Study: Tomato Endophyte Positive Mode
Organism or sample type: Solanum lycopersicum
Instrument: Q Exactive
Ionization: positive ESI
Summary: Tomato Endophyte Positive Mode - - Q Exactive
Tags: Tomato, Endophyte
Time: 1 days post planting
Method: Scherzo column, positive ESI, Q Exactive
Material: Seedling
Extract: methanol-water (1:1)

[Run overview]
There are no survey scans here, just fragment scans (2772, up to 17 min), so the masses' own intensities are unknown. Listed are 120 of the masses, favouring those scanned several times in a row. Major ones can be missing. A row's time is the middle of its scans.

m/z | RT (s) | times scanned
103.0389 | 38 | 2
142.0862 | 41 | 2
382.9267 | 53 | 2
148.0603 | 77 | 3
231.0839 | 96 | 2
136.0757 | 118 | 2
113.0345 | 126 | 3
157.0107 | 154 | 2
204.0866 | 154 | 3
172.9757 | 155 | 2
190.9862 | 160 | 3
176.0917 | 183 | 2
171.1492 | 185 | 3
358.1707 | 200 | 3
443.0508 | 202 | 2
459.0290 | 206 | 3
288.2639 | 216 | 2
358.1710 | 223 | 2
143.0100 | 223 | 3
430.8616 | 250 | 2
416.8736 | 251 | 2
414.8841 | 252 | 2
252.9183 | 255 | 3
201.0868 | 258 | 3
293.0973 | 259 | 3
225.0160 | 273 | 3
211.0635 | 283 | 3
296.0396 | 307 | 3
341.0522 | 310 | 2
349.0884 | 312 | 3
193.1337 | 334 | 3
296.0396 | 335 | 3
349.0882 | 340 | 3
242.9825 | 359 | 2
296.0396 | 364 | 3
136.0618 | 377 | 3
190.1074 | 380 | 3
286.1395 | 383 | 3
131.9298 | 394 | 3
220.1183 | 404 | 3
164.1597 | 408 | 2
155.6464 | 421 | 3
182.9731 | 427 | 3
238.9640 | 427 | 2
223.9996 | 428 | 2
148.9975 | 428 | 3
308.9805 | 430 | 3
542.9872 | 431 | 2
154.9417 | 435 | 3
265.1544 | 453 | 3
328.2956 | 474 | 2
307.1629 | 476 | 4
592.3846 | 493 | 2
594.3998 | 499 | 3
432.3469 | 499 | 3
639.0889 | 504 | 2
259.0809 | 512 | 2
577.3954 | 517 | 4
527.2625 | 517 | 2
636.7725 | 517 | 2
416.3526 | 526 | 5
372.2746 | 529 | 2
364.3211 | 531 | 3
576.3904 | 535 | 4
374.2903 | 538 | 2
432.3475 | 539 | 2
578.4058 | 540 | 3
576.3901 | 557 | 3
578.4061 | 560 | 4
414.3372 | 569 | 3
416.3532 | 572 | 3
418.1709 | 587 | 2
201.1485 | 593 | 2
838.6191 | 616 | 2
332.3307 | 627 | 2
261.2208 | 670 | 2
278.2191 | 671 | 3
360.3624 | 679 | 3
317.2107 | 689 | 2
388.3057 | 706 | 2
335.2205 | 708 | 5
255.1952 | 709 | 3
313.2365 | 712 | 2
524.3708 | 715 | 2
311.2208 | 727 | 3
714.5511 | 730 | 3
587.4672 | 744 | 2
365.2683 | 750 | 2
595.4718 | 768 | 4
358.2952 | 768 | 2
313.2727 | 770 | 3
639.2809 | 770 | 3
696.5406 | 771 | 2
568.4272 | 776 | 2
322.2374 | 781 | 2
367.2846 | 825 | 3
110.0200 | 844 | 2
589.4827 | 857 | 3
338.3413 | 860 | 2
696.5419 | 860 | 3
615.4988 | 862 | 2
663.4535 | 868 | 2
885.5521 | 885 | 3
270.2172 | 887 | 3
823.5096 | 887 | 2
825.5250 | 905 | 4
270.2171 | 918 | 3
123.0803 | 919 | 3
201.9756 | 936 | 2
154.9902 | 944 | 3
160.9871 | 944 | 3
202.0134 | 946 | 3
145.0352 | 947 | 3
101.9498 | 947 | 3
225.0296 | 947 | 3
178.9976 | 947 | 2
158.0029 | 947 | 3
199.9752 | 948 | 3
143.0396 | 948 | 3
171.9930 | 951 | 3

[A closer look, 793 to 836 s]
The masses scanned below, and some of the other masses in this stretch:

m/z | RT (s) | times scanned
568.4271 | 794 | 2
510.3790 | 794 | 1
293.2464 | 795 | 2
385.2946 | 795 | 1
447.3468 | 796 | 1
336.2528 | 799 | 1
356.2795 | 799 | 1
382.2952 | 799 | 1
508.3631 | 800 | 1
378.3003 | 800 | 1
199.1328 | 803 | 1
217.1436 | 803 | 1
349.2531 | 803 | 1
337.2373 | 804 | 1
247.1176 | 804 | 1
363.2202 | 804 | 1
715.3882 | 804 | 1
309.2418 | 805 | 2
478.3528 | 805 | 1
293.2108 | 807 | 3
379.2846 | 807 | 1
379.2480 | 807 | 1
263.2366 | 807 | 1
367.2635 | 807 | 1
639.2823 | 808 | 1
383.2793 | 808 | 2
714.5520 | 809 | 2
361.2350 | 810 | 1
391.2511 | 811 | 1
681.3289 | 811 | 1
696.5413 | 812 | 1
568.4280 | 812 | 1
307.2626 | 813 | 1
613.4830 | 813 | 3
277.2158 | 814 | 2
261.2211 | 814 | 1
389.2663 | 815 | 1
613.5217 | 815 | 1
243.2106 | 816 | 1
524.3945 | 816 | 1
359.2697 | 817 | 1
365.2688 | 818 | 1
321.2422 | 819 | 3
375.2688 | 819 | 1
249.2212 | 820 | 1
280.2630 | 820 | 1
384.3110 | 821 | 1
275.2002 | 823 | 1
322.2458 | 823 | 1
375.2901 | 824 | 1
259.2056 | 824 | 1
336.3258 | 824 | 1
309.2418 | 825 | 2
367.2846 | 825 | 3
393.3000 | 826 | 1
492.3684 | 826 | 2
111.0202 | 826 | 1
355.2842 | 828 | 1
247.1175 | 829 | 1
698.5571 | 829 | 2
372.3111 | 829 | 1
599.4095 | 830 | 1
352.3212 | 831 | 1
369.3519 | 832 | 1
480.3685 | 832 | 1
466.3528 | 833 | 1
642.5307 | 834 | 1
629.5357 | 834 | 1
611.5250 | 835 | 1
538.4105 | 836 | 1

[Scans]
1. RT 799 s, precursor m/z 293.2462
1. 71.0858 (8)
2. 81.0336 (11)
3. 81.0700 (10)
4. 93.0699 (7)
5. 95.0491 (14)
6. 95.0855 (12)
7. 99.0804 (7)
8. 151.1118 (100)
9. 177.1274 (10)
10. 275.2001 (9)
Ion formula C19H33O2+; adduct and structure open. (p = 0.91).
Peak formulas, by exact mass: m/z 177.1274 C12H17O+; m/z 151.1118 C10H15O+; m/z 99.0804 C6H11O+; m/z 95.0855 C7H11+; m/z 95.0491 C6H7O+; m/z 93.0699 C7H9+; m/z 81.0700 C6H9+; m/z 81.0336 C5H5O+; m/z 71.0858 C5H11+

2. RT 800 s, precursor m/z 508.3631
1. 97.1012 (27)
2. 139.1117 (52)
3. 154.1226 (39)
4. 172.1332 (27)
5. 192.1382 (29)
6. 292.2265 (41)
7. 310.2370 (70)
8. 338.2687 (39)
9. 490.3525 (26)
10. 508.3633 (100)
Ion formula probably C29H50NO6+. (p = 0.78).
Peak formulas, by exact mass: m/z 508.3633 precursor; m/z 490.3525 C29H48NO5+; m/z 338.2687 C20H36NO3+; m/z 310.2370 C18H32NO3+; m/z 292.2265 C18H30NO2+; m/z 192.1382 C12H18NO+; m/z 172.1332 C9H18NO2+; m/z 154.1226 C9H16NO+; m/z 139.1117 C9H15O+; m/z 97.1012 C7H13+

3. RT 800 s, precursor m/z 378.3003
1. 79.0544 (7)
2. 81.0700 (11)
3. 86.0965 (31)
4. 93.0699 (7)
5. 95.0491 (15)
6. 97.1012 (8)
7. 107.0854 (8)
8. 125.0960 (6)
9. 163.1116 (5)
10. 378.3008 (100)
Ion formula C23H40NO3+; adduct and structure open. (p = 0.98).
Peak formulas, by exact mass: m/z 378.3008 precursor; m/z 163.1116 C11H15O+; m/z 125.0960 C8H13O+; m/z 107.0854 C8H11+; m/z 97.1012 C7H13+; m/z 95.0491 C6H7O+; m/z 93.0699 C7H9+; m/z 86.0965 C5H12N+; m/z 81.0700 C6H9+; m/z 79.0544 C6H7+

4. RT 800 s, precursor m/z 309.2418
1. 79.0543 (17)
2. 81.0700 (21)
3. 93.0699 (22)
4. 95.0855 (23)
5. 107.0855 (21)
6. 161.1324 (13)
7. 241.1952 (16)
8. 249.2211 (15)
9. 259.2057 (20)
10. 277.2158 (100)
Ion formula C19H33O3+; adduct and structure open. (p = 1.00). Class: Fatty Acyls.
Peak formulas, by exact mass: m/z 277.2158 C18H29O2+; m/z 259.2057 C18H27O+; m/z 249.2211 C17H29O+; m/z 241.1952 C18H25+; m/z 161.1324 C12H17+; m/z 107.0855 C8H11+; m/z 95.0855 C7H11+; m/z 93.0699 C7H9+; m/z 81.0700 C6H9+; m/z 79.0543 C6H7+

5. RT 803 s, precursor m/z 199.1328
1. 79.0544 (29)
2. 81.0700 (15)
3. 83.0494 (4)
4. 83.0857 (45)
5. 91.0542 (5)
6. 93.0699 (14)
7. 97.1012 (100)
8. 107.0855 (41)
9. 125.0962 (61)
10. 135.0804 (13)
Ion formula C11H19O3+; adduct and structure open. (p = 1.00).
Ranked candidates for C11H20O4 [M+H-H2O]+: azelaic acid monoethyl ester, CCOC(=O)CCCCCCCC(=O)O (16%); other (84%)
Peak formulas, by exact mass: m/z 135.0804 C9H11O+; m/z 125.0962 C8H13O+; m/z 107.0855 C8H11+; m/z 97.1012 C7H13+; m/z 93.0699 C7H9+; m/z 91.0542 C7H7+; m/z 83.0857 C6H11+; m/z 83.0494 C5H7O+; m/z 81.0700 C6H9+; m/z 79.0544 C6H7+

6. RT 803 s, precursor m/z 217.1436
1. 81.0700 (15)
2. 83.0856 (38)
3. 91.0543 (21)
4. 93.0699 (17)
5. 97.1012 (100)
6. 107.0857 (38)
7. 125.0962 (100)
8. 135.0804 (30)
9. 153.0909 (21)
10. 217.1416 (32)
Ion formula C11H21O4+; adduct and structure open. (p = 1.00). Class: Fatty Acyls.
Peak formulas, by exact mass: m/z 217.1416 precursor; m/z 153.0909 C9H13O2+; m/z 135.0804 C9H11O+; m/z 125.0962 C8H13O+; m/z 107.0857 C8H11+; m/z 97.1012 C7H13+; m/z 93.0699 C7H9+; m/z 91.0543 C7H7+; m/z 83.0856 C6H11+; m/z 81.0700 C6H9+

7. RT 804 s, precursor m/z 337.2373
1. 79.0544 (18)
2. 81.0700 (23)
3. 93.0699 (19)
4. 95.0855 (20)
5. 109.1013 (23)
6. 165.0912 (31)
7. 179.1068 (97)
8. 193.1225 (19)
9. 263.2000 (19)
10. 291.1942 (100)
Ion formula C20H33O4+; adduct and structure open. (p = 1.00).
Peak formulas, by exact mass: m/z 291.1942 C18H27O3+; m/z 263.2000 C17H27O2+; m/z 193.1225 C12H17O2+; m/z 179.1068 C11H15O2+; m/z 165.0912 C10H13O2+; m/z 109.1013 C8H13+; m/z 95.0855 C7H11+; m/z 93.0699 C7H9+; m/z 81.0700 C6H9+; m/z 79.0544 C6H7+

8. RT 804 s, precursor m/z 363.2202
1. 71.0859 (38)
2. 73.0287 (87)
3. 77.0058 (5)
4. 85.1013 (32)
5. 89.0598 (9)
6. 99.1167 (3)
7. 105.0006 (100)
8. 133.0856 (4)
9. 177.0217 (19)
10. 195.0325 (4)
By mass alone: 89.0598 C4H9O2+, 85.1013 C6H13+, 73.0287 C3H5O2+, 71.0859 C5H11+. Formula candidates: C18H35O5S+ 0.30. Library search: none.

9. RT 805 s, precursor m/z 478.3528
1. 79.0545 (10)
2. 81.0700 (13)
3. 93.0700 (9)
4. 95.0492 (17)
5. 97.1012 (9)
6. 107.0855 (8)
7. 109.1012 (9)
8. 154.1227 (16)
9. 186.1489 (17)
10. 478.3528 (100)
Ion formula probably C28H48NO5+. (p = 0.78).
Peak formulas, by exact mass: m/z 478.3528 precursor; m/z 186.1489 C10H20NO2+; m/z 154.1227 C9H16NO+; m/z 109.1012 C8H13+; m/z 107.0855 C8H11+; m/z 97.1012 C7H13+; m/z 95.0492 C6H7O+; m/z 93.0700 C7H9+; m/z 81.0700 C6H9+; m/z 79.0545 C6H7+

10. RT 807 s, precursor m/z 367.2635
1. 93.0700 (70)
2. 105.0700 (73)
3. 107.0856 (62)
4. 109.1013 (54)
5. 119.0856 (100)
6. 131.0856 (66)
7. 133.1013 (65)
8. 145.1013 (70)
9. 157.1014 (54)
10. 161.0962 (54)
Ion formula C25H35O2+; adduct and structure open. (p = 0.99). Class: Prenol lipids.
Ranked candidates: CC(C=O)=CC=CC=C(C)C=CC=C(C)C=CC1C(C)=CC(O)CC1(C)C as [M+H]+ (19%); CC(C=O)=CC=CC=C(C)C=CC=C(C)C=CC1(O)C(C)(C)CCCC1(C)O as [M+H-H2O]+ (8%); other (73%)
Peak formulas, by exact mass: m/z 161.0962 C11H13O+; m/z 157.1014 C12H13+; m/z 145.1013 C11H13+; m/z 133.1013 C10H13+; m/z 131.0856 C10H11+; m/z 119.0856 C9H11+; m/z 109.1013 C8H13+; m/z 107.0856 C8H11+; m/z 105.0700 C8H9+; m/z 93.0700 C7H9+

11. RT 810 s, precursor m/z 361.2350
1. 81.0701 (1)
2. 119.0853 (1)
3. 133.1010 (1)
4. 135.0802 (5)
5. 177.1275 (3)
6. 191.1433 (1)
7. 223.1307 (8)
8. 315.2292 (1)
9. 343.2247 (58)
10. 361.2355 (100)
C20H34NaO4+; most likely C20H34O4 as [M+Na]+. No structure assigned. (p = 0.97).
Peak formulas, by exact mass: m/z 361.2355 precursor; m/z 343.2247 C20H32NaO3+; m/z 223.1307 C11H20NaO3+; m/z 177.1275 C12H17O+; m/z 135.0802 C9H11O+

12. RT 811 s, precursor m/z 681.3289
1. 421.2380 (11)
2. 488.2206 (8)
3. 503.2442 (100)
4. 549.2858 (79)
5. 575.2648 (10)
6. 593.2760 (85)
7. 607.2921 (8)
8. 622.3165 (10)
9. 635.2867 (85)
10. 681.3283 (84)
Precursor loses C2H6O to 635.2867, C5H8O4 to 549.2858. No confident formula. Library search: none.

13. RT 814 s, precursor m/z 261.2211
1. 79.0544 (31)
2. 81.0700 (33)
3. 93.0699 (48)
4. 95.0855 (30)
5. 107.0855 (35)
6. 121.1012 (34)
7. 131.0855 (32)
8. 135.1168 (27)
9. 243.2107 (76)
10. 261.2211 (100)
Ion formula C18H29O+; adduct and structure open. (p = 1.00). Class: Fatty Acyls. Possibly formed in the source.
Peak formulas, by exact mass: m/z 261.2211 precursor; m/z 243.2107 C18H27+; m/z 135.1168 C10H15+; m/z 131.0855 C10H11+; m/z 121.1012 C9H13+; m/z 107.0855 C8H11+; m/z 95.0855 C7H11+; m/z 93.0699 C7H9+; m/z 81.0700 C6H9+; m/z 79.0544 C6H7+

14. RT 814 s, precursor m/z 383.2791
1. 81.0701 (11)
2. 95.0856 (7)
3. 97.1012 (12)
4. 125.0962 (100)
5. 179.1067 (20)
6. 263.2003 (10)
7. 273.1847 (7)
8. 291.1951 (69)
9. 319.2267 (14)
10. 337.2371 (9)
C22H39O5+; most likely C22H38O5 as [M+H]+. No structure assigned. (p = 0.91).
Peak formulas, by exact mass: m/z 337.2371 C20H33O4+; m/z 319.2267 C20H31O3+; m/z 263.2003 C17H27O2+; m/z 179.1067 C11H15O2+; m/z 125.0962 C8H13O+; m/z 97.1012 C7H13+; m/z 95.0856 C7H11+; m/z 81.0701 C6H9+

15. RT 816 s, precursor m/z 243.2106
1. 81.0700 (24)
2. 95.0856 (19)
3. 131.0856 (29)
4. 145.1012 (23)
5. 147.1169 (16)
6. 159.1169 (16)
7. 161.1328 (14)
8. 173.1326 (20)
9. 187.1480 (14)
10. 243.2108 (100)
Ion formula C18H27+; adduct and structure open. (p = 1.00).
Ranked candidates for C18H28O [M+H-H2O]+: CCC=CCC=CCC=CC=CC(O)CC=CCC (in silico) (4%); CCC=CCC=CC=CC(O)CC=CCC=CCC (in silico) (3%); CCC=CCC=CCC=CCC=CC=CC(O)CC (in silico) (3%); other (90%)
Peak formulas, by exact mass: m/z 243.2108 precursor; m/z 187.1480 C14H19+; m/z 173.1326 C13H17+; m/z 161.1328 C12H17+; m/z 159.1169 C12H15+; m/z 147.1169 C11H15+; m/z 145.1012 C11H13+; m/z 131.0856 C10H11+; m/z 95.0856 C7H11+; m/z 81.0700 C6H9+

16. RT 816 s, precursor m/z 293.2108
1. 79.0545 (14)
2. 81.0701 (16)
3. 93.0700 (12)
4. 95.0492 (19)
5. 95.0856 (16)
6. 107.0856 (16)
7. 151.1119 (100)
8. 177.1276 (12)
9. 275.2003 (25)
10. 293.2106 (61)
Ion formula C18H29O3+; adduct and structure open. (p = 1.00).
Peak formulas, by exact mass: m/z 293.2106 precursor; m/z 275.2003 C18H27O2+; m/z 177.1276 C12H17O+; m/z 151.1119 C10H15O+; m/z 107.0856 C8H11+; m/z 95.0856 C7H11+; m/z 95.0492 C6H7O+; m/z 93.0700 C7H9+; m/z 81.0701 C6H9+; m/z 79.0545 C6H7+

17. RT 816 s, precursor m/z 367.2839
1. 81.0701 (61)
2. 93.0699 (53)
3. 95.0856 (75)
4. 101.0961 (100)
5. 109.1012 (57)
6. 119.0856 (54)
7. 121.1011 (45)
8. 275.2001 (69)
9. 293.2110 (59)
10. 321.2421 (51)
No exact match. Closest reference: FA 18:2;O3 ([M+H-H2O]+ 311.2217), shifted by +56.0626 (+C4H8). Ion formula C22H39O4+. The scaffold is a hypothesis.
Peak formulas, by exact mass: m/z 293.2110 C18H29O3+; m/z 121.1011 C9H13+; m/z 119.0856 C9H11+; m/z 109.1012 C8H13+; m/z 95.0856 C7H11+; m/z 93.0699 C7H9+; m/z 81.0701 C6H9+

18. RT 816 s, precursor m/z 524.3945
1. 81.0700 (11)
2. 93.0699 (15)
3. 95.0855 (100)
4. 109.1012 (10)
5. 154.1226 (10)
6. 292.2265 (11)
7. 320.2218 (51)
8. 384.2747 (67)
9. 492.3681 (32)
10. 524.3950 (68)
Ion formula C30H54NO6+; adduct and structure open. (p = 0.93).
Peak formulas, by exact mass: m/z 524.3950 precursor; m/z 492.3681 C29H50NO5+; m/z 384.2747 C21H38NO5+; m/z 320.2218 C19H30NO3+; m/z 292.2265 C18H30NO2+; m/z 154.1226 C9H16NO+; m/z 109.1012 C8H13+; m/z 95.0855 C7H11+; m/z 93.0699 C7H9+; m/z 81.0700 C6H9+

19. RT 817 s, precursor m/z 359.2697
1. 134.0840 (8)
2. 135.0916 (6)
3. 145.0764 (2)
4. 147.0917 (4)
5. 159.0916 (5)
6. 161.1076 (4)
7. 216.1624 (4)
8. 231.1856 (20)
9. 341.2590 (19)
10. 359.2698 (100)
C22H35N2O2+ fits the precursor's mass; [M+H]+ of C22H34N2O2. Structure not assigned.
Peak formulas, by exact mass: m/z 359.2698 precursor; m/z 341.2590 C22H33N2O+; m/z 231.1856 C15H23N2+; m/z 216.1624 C14H20N2+•; m/z 161.1076 C10H13N2+; m/z 159.0916 C10H11N2+; m/z 147.0917 C9H11N2+; m/z 145.0764 C9H9N2+; m/z 135.0916 C8H11N2+; m/z 134.0840 C8H10N2+•

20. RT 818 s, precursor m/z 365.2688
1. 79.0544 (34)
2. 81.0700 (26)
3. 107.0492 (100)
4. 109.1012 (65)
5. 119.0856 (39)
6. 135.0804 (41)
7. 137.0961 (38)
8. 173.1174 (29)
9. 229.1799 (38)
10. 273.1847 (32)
C22H37O4+; most likely C22H36O4 as [M+H]+. No structure assigned. (p = 0.73).
Peak formulas, by exact mass: m/z 229.1799 C13H25O3+; m/z 173.1174 C9H17O3+; m/z 137.0961 C9H13O+; m/z 135.0804 C9H11O+; m/z 119.0856 C9H11+; m/z 109.1012 C8H13+; m/z 107.0492 C7H7O+; m/z 81.0700 C6H9+; m/z 79.0544 C6H7+

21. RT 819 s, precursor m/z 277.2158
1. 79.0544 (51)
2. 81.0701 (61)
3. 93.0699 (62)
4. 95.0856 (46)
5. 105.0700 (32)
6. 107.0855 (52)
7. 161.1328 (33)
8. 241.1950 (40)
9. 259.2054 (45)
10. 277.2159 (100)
Ion formula C18H29O2+; adduct and structure open. (p = 1.00).
Peak formulas, by exact mass: m/z 277.2159 precursor; m/z 259.2054 C18H27O+; m/z 241.1950 C18H25+; m/z 161.1328 C12H17+; m/z 107.0855 C8H11+; m/z 105.0700 C8H9+; m/z 95.0856 C7H11+; m/z 93.0699 C7H9+; m/z 81.0701 C6H9+; m/z 79.0544 C6H7+

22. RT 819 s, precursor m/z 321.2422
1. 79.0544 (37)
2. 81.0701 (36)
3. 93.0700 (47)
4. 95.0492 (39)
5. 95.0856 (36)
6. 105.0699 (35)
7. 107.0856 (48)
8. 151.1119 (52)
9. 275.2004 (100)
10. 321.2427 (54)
Ion formula C20H33O3+; adduct and structure open. (p = 1.00).
Peak formulas, by exact mass: m/z 321.2427 precursor; m/z 275.2004 C18H27O2+; m/z 151.1119 C10H15O+; m/z 107.0856 C8H11+; m/z 105.0699 C8H9+; m/z 95.0856 C7H11+; m/z 95.0492 C6H7O+; m/z 93.0700 C7H9+; m/z 81.0701 C6H9+; m/z 79.0544 C6H7+

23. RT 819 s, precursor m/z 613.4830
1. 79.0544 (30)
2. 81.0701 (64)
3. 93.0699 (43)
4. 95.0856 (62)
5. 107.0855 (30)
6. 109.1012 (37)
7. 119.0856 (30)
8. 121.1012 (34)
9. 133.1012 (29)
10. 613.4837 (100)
Ion formula C39H65O5+; adduct and structure open. (p = 1.00). Class: Glycerolipids.
Peak formulas, by exact mass: m/z 613.4837 precursor; m/z 133.1012 C10H13+; m/z 121.1012 C9H13+; m/z 119.0856 C9H11+; m/z 109.1012 C8H13+; m/z 107.0855 C8H11+; m/z 95.0856 C7H11+; m/z 93.0699 C7H9+; m/z 81.0701 C6H9+; m/z 79.0544 C6H7+

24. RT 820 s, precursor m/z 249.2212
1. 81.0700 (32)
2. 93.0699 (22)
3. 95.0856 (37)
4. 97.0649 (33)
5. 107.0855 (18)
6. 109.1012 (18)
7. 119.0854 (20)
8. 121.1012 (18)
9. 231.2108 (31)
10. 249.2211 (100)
Ion formula C17H29O+; adduct and structure open. (p = 0.99).
Peak formulas, by exact mass: m/z 249.2211 precursor; m/z 231.2108 C17H27+; m/z 121.1012 C9H13+; m/z 119.0854 C9H11+; m/z 109.1012 C8H13+; m/z 107.0855 C8H11+; m/z 97.0649 C6H9O+; m/z 95.0856 C7H11+; m/z 93.0699 C7H9+; m/z 81.0700 C6H9+

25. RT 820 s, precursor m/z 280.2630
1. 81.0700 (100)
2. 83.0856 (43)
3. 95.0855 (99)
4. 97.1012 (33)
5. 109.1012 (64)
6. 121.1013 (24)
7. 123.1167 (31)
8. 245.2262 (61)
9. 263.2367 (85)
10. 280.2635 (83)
Probably FA 18:2 amide, C18H33NO, as [M+H]+. (p = 0.79).
Peak formulas, by exact mass: m/z 280.2635 precursor; m/z 263.2367 C18H31O+; m/z 245.2262 C18H29+; m/z 123.1167 C9H15+; m/z 121.1013 C9H13+; m/z 109.1012 C8H13+; m/z 97.1012 C7H13+; m/z 95.0855 C7H11+; m/z 83.0856 C6H11+; m/z 81.0700 C6H9+

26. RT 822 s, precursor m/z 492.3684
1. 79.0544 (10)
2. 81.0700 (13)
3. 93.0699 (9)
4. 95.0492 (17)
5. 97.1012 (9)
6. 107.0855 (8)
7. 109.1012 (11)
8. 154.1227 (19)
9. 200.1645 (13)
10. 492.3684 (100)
Ion formula probably C29H50NO5+. (p = 0.74).
Peak formulas, by exact mass: m/z 492.3684 precursor; m/z 200.1645 C11H22NO2+; m/z 154.1227 C9H16NO+; m/z 109.1012 C8H13+; m/z 107.0855 C8H11+; m/z 97.1012 C7H13+; m/z 95.0492 C6H7O+; m/z 93.0699 C7H9+; m/z 81.0700 C6H9+; m/z 79.0544 C6H7+

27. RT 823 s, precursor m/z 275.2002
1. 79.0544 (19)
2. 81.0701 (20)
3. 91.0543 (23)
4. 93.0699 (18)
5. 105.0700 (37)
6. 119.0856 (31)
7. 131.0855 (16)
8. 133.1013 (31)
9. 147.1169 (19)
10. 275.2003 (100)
Ion formula C18H27O2+; adduct and structure open. (p = 1.00). Class: Fatty Acyls. Possibly formed in the source.
Peak formulas, by exact mass: m/z 275.2003 precursor; m/z 147.1169 C11H15+; m/z 133.1013 C10H13+; m/z 131.0855 C10H11+; m/z 119.0856 C9H11+; m/z 105.0700 C8H9+; m/z 93.0699 C7H9+; m/z 91.0543 C7H7+; m/z 81.0701 C6H9+; m/z 79.0544 C6H7+

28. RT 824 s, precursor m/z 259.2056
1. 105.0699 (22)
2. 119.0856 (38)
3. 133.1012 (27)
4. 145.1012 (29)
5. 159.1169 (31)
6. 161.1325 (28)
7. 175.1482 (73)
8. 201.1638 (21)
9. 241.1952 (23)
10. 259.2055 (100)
Ion formula C18H27O+; adduct and structure open. (p = 1.00). Class: Prenol lipids.
Peak formulas, by exact mass: m/z 259.2055 precursor; m/z 241.1952 C18H25+; m/z 201.1638 C15H21+; m/z 175.1482 C13H19+; m/z 161.1325 C12H17+; m/z 159.1169 C12H15+; m/z 145.1012 C11H13+; m/z 133.1012 C10H13+; m/z 119.0856 C9H11+; m/z 105.0699 C8H9+

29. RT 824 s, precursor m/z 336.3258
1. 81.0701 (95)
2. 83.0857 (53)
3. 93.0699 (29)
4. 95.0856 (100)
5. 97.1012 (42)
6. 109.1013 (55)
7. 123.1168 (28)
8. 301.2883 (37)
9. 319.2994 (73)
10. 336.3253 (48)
C22H42NO+; most likely C22H41NO as [M+H]+. No structure assigned. (p = 0.95).
Peak formulas, by exact mass: m/z 336.3253 precursor; m/z 319.2994 C22H39O+; m/z 301.2883 C22H37+; m/z 123.1168 C9H15+; m/z 109.1013 C8H13+; m/z 97.1012 C7H13+; m/z 95.0856 C7H11+; m/z 93.0699 C7H9+; m/z 83.0857 C6H11+; m/z 81.0701 C6H9+

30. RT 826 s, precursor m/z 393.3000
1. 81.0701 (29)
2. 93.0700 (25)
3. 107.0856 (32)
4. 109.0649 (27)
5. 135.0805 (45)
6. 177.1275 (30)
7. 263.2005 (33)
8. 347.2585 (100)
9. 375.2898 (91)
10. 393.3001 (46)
Ion formula probably C24H41O4+. (p = 0.86).
Peak formulas, by exact mass: m/z 393.3001 precursor; m/z 375.2898 C24H39O3+; m/z 347.2585 C22H35O3+; m/z 263.2005 C17H27O2+; m/z 177.1275 C12H17O+; m/z 135.0805 C9H11O+; m/z 109.0649 C7H9O+; m/z 107.0856 C8H11+; m/z 93.0700 C7H9+; m/z 81.0701 C6H9+

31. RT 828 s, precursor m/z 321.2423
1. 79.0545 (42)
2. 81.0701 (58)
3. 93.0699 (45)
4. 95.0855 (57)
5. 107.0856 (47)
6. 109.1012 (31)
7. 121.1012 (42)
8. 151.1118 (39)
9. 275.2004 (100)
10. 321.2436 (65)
Ion formula C20H33O3+; adduct and structure open. (p = 1.00).
Peak formulas, by exact mass: m/z 321.2436 precursor; m/z 275.2004 C18H27O2+; m/z 151.1118 C10H15O+; m/z 121.1012 C9H13+; m/z 109.1012 C8H13+; m/z 107.0856 C8H11+; m/z 95.0855 C7H11+; m/z 93.0699 C7H9+; m/z 81.0701 C6H9+; m/z 79.0545 C6H7+

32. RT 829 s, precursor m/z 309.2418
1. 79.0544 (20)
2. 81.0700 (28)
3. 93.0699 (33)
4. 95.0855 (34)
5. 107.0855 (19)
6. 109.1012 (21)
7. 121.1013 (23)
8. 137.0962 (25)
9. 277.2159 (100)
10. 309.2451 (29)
Ion formula C19H33O3+; adduct and structure open. (p = 1.00). Class: Fatty Acyls.
Peak formulas, by exact mass: m/z 309.2451 precursor; m/z 277.2159 C18H29O2+; m/z 137.0962 C9H13O+; m/z 121.1013 C9H13+; m/z 109.1012 C8H13+; m/z 107.0855 C8H11+; m/z 95.0855 C7H11+; m/z 93.0699 C7H9+; m/z 81.0700 C6H9+; m/z 79.0544 C6H7+

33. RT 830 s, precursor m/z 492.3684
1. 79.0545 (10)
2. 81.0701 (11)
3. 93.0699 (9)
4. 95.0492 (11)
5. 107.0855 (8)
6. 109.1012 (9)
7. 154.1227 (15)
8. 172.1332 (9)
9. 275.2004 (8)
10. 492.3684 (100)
Ion formula probably C29H50NO5+. (p = 0.74).
Peak formulas, by exact mass: m/z 492.3684 precursor; m/z 275.2004 C18H27O2+; m/z 172.1332 C9H18NO2+; m/z 154.1227 C9H16NO+; m/z 109.1012 C8H13+; m/z 107.0855 C8H11+; m/z 95.0492 C6H7O+; m/z 93.0699 C7H9+; m/z 81.0701 C6H9+; m/z 79.0545 C6H7+

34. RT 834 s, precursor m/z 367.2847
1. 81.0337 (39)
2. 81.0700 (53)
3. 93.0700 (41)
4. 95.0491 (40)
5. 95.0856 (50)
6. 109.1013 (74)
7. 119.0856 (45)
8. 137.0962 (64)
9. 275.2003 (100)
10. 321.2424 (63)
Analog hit: FA 18:2;O3 | [M+H-H2O]+ | delta +56.0626 | +C4H8. That gives C22H39O4+. Treat the relationship as a lead only.
Peak formulas, by exact mass: m/z 137.0962 C9H13O+; m/z 119.0856 C9H11+; m/z 109.1013 C8H13+; m/z 95.0856 C7H11+; m/z 95.0491 C6H7O+; m/z 93.0700 C7H9+; m/z 81.0700 C6H9+

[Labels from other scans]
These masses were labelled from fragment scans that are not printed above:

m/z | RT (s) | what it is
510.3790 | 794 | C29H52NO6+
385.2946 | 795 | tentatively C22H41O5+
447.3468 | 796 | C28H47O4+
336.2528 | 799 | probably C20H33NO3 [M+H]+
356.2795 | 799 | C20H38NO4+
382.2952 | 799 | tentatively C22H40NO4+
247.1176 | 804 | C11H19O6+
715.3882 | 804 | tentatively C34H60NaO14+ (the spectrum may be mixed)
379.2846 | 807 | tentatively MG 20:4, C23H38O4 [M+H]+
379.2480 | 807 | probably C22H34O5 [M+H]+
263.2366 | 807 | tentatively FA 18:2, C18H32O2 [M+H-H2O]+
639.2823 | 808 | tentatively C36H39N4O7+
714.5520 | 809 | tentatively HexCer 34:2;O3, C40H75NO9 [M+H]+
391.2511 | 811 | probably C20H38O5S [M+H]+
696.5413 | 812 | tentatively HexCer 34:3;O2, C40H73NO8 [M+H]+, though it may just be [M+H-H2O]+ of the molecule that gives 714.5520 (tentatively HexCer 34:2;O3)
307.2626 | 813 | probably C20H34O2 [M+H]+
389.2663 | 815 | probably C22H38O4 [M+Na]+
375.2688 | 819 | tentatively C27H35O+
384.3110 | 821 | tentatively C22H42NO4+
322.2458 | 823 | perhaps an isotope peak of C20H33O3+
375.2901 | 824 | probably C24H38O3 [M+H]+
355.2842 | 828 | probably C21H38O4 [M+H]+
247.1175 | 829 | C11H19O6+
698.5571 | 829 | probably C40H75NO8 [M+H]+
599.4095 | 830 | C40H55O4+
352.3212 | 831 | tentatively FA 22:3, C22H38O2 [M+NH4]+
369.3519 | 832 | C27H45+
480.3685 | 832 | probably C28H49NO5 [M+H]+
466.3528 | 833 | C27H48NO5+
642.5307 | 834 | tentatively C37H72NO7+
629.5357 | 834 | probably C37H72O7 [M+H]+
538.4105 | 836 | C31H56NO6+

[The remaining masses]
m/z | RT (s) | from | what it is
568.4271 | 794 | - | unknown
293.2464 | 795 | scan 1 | C19H33O2+
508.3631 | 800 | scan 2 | tentatively C29H50NO6+
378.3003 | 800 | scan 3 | C23H40NO3+
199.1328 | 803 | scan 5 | C11H19O3+
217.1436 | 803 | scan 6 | C11H21O4+
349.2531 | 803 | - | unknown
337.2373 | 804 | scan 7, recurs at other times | C20H33O4+ (perhaps background, or a peak's tail)
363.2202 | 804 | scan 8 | unknown
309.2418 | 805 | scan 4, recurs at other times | C19H33O3+ (perhaps background, or a peak's tail)
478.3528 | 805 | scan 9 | tentatively C28H48NO5+
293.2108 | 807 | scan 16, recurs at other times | C18H29O3+ (perhaps background, or a peak's tail)
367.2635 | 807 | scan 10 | C25H35O2+
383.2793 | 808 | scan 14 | probably C22H38O5 [M+H]+
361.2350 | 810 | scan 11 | probably C20H34O4 [M+Na]+
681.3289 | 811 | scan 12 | unknown
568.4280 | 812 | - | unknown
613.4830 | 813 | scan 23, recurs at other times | C39H65O5+ (perhaps background, or a peak's tail)
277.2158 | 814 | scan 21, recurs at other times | C18H29O2+ (perhaps background, or a peak's tail)
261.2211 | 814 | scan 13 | C18H29O+
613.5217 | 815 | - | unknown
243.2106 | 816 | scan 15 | C18H27+
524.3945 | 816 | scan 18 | C30H54NO6+
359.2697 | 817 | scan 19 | probably C22H34N2O2 [M+H]+
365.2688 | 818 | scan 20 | probably C22H36O4 [M+H]+
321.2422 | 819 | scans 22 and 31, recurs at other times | C20H33O3+ (perhaps background, or a peak's tail)
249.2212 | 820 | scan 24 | C17H29O+
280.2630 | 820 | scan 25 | likely FA 18:2 amide, C18H33NO [M+H]+
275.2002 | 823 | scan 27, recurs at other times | C18H27O2+ (perhaps background, or a peak's tail)
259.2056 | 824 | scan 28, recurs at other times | C18H27O+ (perhaps background, or a peak's tail)
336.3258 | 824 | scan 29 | probably C22H41NO [M+H]+
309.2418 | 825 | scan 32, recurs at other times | C19H33O3+ (perhaps background, or a peak's tail)
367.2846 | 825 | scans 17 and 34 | C22H39O4+
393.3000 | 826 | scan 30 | tentatively C24H41O4+
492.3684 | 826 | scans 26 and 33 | tentatively C29H50NO5+
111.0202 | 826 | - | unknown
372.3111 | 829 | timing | probably [M+NH4]+ of the molecule that gives 355.2842 (C21H38O4)
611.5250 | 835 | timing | probably [M+H-H2O]+ of the molecule that gives 629.5357 (C37H72O7)

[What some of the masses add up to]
- At 828 s, 2 masses probably come from one molecule, C21H38O4: 355.2842 [M+H]+ and 372.3111 [M+NH4]+.
- At 834 s, 2 masses probably come from one molecule, C37H72O7: 629.5357 [M+H]+ and 611.5250 [M+H-H2O]+.